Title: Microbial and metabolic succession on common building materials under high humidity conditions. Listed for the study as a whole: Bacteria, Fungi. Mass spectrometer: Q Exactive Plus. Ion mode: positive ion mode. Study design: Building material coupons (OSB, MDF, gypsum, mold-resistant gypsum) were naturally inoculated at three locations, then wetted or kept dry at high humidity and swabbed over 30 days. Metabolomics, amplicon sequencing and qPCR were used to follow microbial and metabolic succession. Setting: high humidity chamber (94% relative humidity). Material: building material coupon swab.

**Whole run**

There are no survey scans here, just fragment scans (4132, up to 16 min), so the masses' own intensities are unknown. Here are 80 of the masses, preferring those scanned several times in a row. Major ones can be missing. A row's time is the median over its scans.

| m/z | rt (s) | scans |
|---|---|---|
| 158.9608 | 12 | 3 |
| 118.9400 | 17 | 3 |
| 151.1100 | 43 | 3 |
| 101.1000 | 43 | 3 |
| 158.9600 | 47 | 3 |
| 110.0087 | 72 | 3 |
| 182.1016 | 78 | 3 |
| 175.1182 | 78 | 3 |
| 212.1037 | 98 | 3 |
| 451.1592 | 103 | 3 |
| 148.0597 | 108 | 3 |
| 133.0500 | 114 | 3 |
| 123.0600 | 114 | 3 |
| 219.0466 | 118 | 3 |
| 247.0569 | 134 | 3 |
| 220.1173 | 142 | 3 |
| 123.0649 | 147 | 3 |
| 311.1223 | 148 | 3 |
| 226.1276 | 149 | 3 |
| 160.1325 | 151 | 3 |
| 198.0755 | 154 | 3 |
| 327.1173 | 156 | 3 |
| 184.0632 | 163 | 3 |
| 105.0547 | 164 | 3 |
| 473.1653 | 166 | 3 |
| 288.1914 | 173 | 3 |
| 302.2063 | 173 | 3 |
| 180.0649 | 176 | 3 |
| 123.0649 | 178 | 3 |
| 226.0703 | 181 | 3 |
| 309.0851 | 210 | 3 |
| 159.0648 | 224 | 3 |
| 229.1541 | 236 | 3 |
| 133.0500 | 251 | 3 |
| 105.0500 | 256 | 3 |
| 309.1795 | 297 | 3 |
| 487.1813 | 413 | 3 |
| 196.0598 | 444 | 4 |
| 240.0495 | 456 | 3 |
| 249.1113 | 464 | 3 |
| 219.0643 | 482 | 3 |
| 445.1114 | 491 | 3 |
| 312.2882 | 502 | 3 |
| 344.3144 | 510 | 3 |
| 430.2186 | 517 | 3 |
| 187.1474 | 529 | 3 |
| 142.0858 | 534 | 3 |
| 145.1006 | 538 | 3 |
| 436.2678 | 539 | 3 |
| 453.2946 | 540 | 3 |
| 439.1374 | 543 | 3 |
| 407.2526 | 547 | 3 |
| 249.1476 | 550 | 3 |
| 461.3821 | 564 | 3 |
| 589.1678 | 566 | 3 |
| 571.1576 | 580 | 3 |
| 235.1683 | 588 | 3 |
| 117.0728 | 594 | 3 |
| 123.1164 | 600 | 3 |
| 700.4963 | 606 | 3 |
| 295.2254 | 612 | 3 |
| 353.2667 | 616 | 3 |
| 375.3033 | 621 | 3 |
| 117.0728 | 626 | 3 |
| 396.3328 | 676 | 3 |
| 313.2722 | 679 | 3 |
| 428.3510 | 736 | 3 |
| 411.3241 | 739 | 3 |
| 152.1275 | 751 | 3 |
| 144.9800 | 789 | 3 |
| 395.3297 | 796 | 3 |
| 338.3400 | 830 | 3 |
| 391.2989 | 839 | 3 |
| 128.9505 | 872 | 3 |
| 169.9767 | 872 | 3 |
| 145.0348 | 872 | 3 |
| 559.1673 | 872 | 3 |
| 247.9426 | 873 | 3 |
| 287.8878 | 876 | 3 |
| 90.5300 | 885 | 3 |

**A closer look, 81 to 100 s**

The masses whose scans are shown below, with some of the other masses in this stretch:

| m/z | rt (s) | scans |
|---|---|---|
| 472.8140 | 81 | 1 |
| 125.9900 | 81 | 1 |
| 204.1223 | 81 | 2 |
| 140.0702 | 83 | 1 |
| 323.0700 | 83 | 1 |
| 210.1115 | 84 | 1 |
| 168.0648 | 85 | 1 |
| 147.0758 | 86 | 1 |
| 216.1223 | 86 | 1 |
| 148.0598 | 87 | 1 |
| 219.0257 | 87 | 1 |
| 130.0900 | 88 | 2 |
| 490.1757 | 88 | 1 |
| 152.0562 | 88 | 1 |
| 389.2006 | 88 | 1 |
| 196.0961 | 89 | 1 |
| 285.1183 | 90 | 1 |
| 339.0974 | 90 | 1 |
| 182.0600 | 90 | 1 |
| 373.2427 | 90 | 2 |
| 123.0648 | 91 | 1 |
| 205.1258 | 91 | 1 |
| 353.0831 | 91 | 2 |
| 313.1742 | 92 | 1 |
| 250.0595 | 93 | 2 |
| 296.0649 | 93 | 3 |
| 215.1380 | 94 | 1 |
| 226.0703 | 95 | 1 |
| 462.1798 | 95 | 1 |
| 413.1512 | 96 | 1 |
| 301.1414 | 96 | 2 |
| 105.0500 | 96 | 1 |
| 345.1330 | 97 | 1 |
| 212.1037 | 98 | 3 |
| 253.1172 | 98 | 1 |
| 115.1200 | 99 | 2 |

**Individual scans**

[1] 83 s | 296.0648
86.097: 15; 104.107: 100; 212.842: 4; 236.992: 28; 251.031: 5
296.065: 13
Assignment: Glycero-3-phosphocholine, C[N+](C)(C)CCOP(=O)([O-])OCC(O)CO; C8H20NO6P, [M+K]+. No standard was run. (p = 0.95). Likely class: Glycerophospholipids.
Candidates for C8H20NO6P [M+K]+, with the chance of each: Glycero-3-phosphocholine, C[N+](C)(C)CCOP(=O)([O-])OCC(O)CO 95% | none of these 5%
Fragment ions: 296.065: C8H20KNO6P+ precursor | 236.992: C5H11KO6P+ (piece *CCOP(=O)([O-])OCC(O)CO) | 104.107: C5H14NO+ choline | 86.097: C5H12N+

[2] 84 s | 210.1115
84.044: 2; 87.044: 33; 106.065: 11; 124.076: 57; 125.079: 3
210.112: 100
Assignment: Ion formula C11H16NO3+; adduct and structure open. (p = 0.99).
Fragment ions: 210.112: C11H16NO3+ precursor | 124.076: C7H10NO+ (C4H6O2 lost) | 106.065: C7H8N+ | 87.044: C4H7O2+

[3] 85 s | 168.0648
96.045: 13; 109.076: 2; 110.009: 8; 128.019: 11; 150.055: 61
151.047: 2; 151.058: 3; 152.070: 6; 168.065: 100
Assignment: Ion formula C8H10NO3+; adduct and structure open. (p = 1.00).
Fragment ions: 168.065: C8H10NO3+ precursor | 150.055: C8H8NO2+ (H2O lost) | 96.045: C5H6NO+ (C3H4O2 lost)

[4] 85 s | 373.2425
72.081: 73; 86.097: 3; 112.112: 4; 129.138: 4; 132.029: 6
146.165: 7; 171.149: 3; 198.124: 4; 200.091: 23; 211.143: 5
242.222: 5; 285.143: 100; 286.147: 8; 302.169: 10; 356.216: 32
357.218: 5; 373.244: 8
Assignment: C17H33N4O5+; most likely C17H32N4O5 as [M+H]+. No structure assigned. (p = 0.99). Likely class: Carboxylic acids and derivatives.
Candidates for C17H32N4O5 [M+H]+, with the chance of each: Kojistatin A, CCC(C)C(NC(=O)C1OC1C(=O)O)C(=O)NCCCCNCCCN 19% | CC(C)CC(NC(=O)C1OC1C(=O)O)C(=O)N(CCCN)CCCCN 10% | CCC(C)C(NC(=O)C1OC1C(=O)O)C(=O)NCCCNCCCCN (in silico) 6% | none of these 65%
Fragment ions: 373.244: C17H33N4O5+ precursor | 285.143: C13H21N2O5+ (C4H12N2 lost) | 242.222: C13H28N3O+ | 211.143: C11H19N2O2+ | 200.091: C9H14NO4+ | 146.165: C7H20N3+ | 132.029: C4H6NO4+ | 112.112: C7H14N+ | 72.081: C4H10N+

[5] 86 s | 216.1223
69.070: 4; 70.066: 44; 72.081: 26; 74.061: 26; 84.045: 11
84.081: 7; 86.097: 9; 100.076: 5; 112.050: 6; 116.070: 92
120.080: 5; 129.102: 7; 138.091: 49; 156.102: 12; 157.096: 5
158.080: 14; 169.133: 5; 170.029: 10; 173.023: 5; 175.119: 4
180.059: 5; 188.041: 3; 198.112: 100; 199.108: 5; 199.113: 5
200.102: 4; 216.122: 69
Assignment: C10H18NO4+; most likely C10H17NO4 as [M+H]+. No structure assigned. (p = 0.92). Likely class: Carboxylic acids and derivatives.
Fragment ions: 216.122: C10H18NO4+ precursor | 198.112: C10H16NO3+ (H2O lost) | 158.080: C7H12NO3+ (C3H6O lost) | 156.102: C8H14NO2+ (C2H4O2 lost) | 138.091: C8H12NO+ (C2H6O3 lost) | 120.080: C8H10N+ | 116.070: C5H10NO2+ | 100.076: C5H10NO+ | 86.097: C5H12N+ | 84.081: C5H10N+ | 84.045: C4H6NO+ | 74.061: C3H8NO+ | 72.081: C4H10N+ | 70.066: C4H8N+ | 69.070: C5H9+

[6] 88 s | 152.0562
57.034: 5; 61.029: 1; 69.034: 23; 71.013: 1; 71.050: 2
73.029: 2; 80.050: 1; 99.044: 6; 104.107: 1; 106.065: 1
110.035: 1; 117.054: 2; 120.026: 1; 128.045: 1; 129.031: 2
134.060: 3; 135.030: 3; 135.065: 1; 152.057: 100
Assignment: Ion formula C5H6N5O+; adduct and structure open. (p = 0.94).
Fragment ions: 152.057: C5H6N5O+ precursor | 135.030: C5H3N4O+ (NH3 lost) | 110.035: C4H4N3O+ (CH2N2 lost)

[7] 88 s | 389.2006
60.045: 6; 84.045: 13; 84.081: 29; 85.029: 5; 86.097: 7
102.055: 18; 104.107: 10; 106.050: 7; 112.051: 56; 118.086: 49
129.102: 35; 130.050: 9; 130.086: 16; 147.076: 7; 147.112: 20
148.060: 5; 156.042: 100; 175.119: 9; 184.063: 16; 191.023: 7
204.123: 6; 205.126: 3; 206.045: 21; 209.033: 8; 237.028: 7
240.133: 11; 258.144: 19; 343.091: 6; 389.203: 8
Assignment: Low-mass fragments fit 147.112 C6H15N2O2+, 147.076 C5H11N2O3+, 130.050 C5H8NO3+, 129.102 C6H13N2O+, 118.086 C5H12NO2+, 112.051 C4H6N3O+, 106.050 C3H8NO3+, 104.107 C5H14NO+, 102.055 C4H8NO2+, 86.097 C5H12N+, 85.029 C4H5O2+, 84.081 C5H10N+, 84.045 C4H6NO+, 60.045 C2H6NO+. Often a marker: 84.081 (lysine or pipecolate immonium); isomers are possible.

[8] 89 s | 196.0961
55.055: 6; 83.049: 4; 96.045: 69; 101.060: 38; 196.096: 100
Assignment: Ion formula C10H14NO3+; adduct and structure open. (p = 0.99).
Candidates for C10H13NO3 [M+H]+, with the chance of each: 5-(4-oxo-1-pyridinyl)pentanoic acid, O=C(O)CCCCn1ccc(=O)cc1 14% | O=C([O-])CCCC[n+]1cccc(O)c1 (in silico) 3% | none of these 83%
Fragment ions: 196.096: C10H14NO3+ precursor | 101.060: C5H9O2+ (C5H5NO lost) | 96.045: C5H6NO+ | 83.049: C5H7O+ | 55.055: C4H7+

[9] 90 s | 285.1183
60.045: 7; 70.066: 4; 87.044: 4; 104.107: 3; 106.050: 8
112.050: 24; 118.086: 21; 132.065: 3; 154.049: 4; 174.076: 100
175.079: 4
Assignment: C11H17N4O5+; most likely C11H16N4O5 as [M+H]+. No structure assigned. (p = 0.71).
Candidates, with the chance of each: ethynylcytidine, C#CC1(O)C(CO)OC(n2ccc(N)nc2=O)C1O as [M+NH4]+ 4% | Nc1ccn(C2(N3CC3)OC(CO)C(O)C2O)c(=O)n1 as [M+H]+ 3% | CNCC(=O)C1OC(n2ccc(N)nc2=O)C(O)C1O as [M+H]+ 3% | none of these 90%
Fragment ions: 174.076: C7H12NO4+ | 118.086: C5H12NO2+ | 112.050: C4H6N3O+ | 106.050: C3H8NO3+ | 70.066: C4H8N+ | 60.045: C2H6NO+

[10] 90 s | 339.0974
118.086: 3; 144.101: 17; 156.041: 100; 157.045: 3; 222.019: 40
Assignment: Candidate ion formulas, none certain: C18H15N2O5+, score 0.11.

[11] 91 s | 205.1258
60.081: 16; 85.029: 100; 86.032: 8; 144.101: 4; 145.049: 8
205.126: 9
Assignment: Ion formula C9H18NO4+; adduct and structure open. (p = 0.98) Likely class: Carboxylic acids and derivatives. What was isolated is the M+1 isotope of that ion.

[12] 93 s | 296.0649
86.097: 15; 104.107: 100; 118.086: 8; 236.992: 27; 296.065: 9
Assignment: Glycero-3-phosphocholine, C[N+](C)(C)CCOP(=O)([O-])OCC(O)CO; C8H20NO6P, [M+K]+. No standard was run. (p = 0.95). Likely class: Glycerophospholipids.
Candidates for C8H20NO6P [M+K]+, with the chance of each: Glycero-3-phosphocholine, C[N+](C)(C)CCOP(=O)([O-])OCC(O)CO 95% | none of these 5%
Fragment ions: 296.065: C8H20KNO6P+ precursor | 236.992: C5H11KO6P+ (piece *CCOP(=O)([O-])OCC(O)CO) | 118.086: C5H12NO2+ | 104.107: C5H14NO+ choline | 86.097: C5H12N+

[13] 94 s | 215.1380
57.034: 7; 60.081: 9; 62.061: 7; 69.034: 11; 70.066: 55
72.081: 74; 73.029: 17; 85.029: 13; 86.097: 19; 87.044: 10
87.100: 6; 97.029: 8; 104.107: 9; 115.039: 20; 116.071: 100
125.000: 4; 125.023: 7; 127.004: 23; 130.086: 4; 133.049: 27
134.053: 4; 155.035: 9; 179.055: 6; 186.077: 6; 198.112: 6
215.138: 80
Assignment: C10H19N2O3+; most likely C10H18N2O3 as [M+H]+. No structure assigned. (p = 0.97).
Fragment ions: 215.138: C10H19N2O3+ precursor | 198.112: C10H16NO3+ (NH3 lost) | 130.086: C6H12NO2+ (C4H7NO lost) | 116.071: C5H10NO2+ (C5H9NO lost) | 115.039: C5H7O3+ | 104.107: C5H14NO+ | 97.029: C5H5O2+ | 87.044: C4H7O2+ | 86.097: C5H12N+ | 85.029: C4H5O2+ | 73.029: C3H5O2+ | 72.081: C4H10N+ | 70.066: C4H8N+ | 69.034: C4H5O+ | 62.061: C2H8NO+ | 60.081: C3H10N+ | 57.034: C3H5O+

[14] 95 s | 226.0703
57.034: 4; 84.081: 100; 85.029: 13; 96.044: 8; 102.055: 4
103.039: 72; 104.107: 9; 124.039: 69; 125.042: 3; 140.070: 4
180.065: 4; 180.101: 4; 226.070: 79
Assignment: Ion formula C10H12NO5+; adduct and structure open. (p = 0.99).
Candidates for C10H12NO5 [M]+, with the chance of each: O=C(O)CC(O)C[n+]1cccc(C(=O)O)c1 (in silico) 9% | O=C(O)c1ccc[n+](CCC(O)C(=O)O)c1 (in silico) 7% | none of these 84%
Fragment ions: 226.070: C10H12NO5+ precursor | 124.039: C6H6NO2+ | 103.039: C4H7O3+ | 96.044: C5H6NO+ | 85.029: C4H5O2+

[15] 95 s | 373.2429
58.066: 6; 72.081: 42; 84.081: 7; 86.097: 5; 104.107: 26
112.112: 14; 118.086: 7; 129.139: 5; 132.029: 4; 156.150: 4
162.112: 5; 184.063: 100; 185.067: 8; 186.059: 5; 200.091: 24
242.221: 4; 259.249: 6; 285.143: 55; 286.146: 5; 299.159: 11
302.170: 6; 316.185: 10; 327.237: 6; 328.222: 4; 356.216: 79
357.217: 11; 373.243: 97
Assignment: C17H33N4O5+; most likely C17H32N4O5 as [M+H]+. No structure assigned. (p = 0.96). Likely class: Carboxylic acids and derivatives.
Candidates for C17H32N4O5 [M+H]+, with the chance of each: Kojistatin A, CCC(C)C(NC(=O)C1OC1C(=O)O)C(=O)NCCCCNCCCN 23% | CC(C)CC(NC(=O)C1OC1C(=O)O)C(=O)N(CCCN)CCCCN 6% | CC(C)CC(NC(=O)C1OC1C(=O)O)C(=O)NCCCCNCCCN (in silico) 3% | none of these 68%
Fragment ions: 373.243: C17H33N4O5+ precursor | 356.216: C17H30N3O5+ (NH3 lost) | 328.222: C16H30N3O4+ (CH3NO lost) | 327.237: C16H31N4O3+ (CH2O2 lost) | 302.170: C13H24N3O5+ (C4H9N lost) | 299.159: C14H23N2O5+ (C3H10N2 lost) | 285.143: C13H21N2O5+ (C4H12N2 lost) | 259.249: C13H31N4O+ | 200.091: C9H14NO4+ | 184.063: C11H8N2O+• | 162.112: C7H16NO3+ | 156.150: C8H18N3+ | 132.029: C4H6NO4+ | 129.139: C7H17N2+ | 118.086: C5H12NO2+ | 112.112: C7H14N+ | 104.107: C5H14NO+ | 86.097: C5H12N+ | 84.081: C5H10N+ | 72.081: C4H10N+ | 58.066: C3H8N+

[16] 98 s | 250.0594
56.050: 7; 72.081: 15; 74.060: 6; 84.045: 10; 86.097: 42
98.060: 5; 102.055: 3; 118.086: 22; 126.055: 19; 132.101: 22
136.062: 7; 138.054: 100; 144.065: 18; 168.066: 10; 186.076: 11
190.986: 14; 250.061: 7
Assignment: Ion formula C7H18KNO4P+; adduct and structure open. Another ion of the same compound would help confirm this.

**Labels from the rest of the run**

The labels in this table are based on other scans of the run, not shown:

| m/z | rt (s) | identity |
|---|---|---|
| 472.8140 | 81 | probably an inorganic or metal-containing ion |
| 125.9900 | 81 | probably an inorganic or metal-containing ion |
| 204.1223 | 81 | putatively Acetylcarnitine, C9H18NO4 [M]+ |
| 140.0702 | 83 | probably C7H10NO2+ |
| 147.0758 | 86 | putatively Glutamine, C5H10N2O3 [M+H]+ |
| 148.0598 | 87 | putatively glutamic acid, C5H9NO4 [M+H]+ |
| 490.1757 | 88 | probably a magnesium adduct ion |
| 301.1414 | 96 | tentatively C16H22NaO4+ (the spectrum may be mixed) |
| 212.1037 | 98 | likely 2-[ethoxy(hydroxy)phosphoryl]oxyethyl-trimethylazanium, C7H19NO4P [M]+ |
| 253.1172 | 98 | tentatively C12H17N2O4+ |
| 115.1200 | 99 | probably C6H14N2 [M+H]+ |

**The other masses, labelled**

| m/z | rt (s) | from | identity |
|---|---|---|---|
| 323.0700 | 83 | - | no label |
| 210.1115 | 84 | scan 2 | C11H16NO3+ |
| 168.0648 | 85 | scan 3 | C8H10NO3+ |
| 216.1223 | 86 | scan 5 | probably C10H17NO4 [M+H]+ |
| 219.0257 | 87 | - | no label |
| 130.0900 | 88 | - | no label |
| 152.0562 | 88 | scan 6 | C5H6N5O+ |
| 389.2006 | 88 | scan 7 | no label |
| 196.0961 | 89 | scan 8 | C10H14NO3+ |
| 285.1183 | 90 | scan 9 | probably C11H16N4O5 [M+H]+ |
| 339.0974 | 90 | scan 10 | no label |
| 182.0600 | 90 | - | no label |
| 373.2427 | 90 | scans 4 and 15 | probably C17H32N4O5 [M+H]+ |
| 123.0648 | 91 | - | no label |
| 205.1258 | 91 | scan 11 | perhaps an isotope peak of C9H18NO4+ |
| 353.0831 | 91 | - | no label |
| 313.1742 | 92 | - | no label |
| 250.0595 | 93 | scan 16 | probably C7H18KNO4P+ |
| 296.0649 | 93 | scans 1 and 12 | Glycero-3-phosphocholine, C8H20NO6P [M+K]+ |
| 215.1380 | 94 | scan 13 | probably C10H18N2O3 [M+H]+ |
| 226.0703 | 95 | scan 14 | C10H12NO5+ |
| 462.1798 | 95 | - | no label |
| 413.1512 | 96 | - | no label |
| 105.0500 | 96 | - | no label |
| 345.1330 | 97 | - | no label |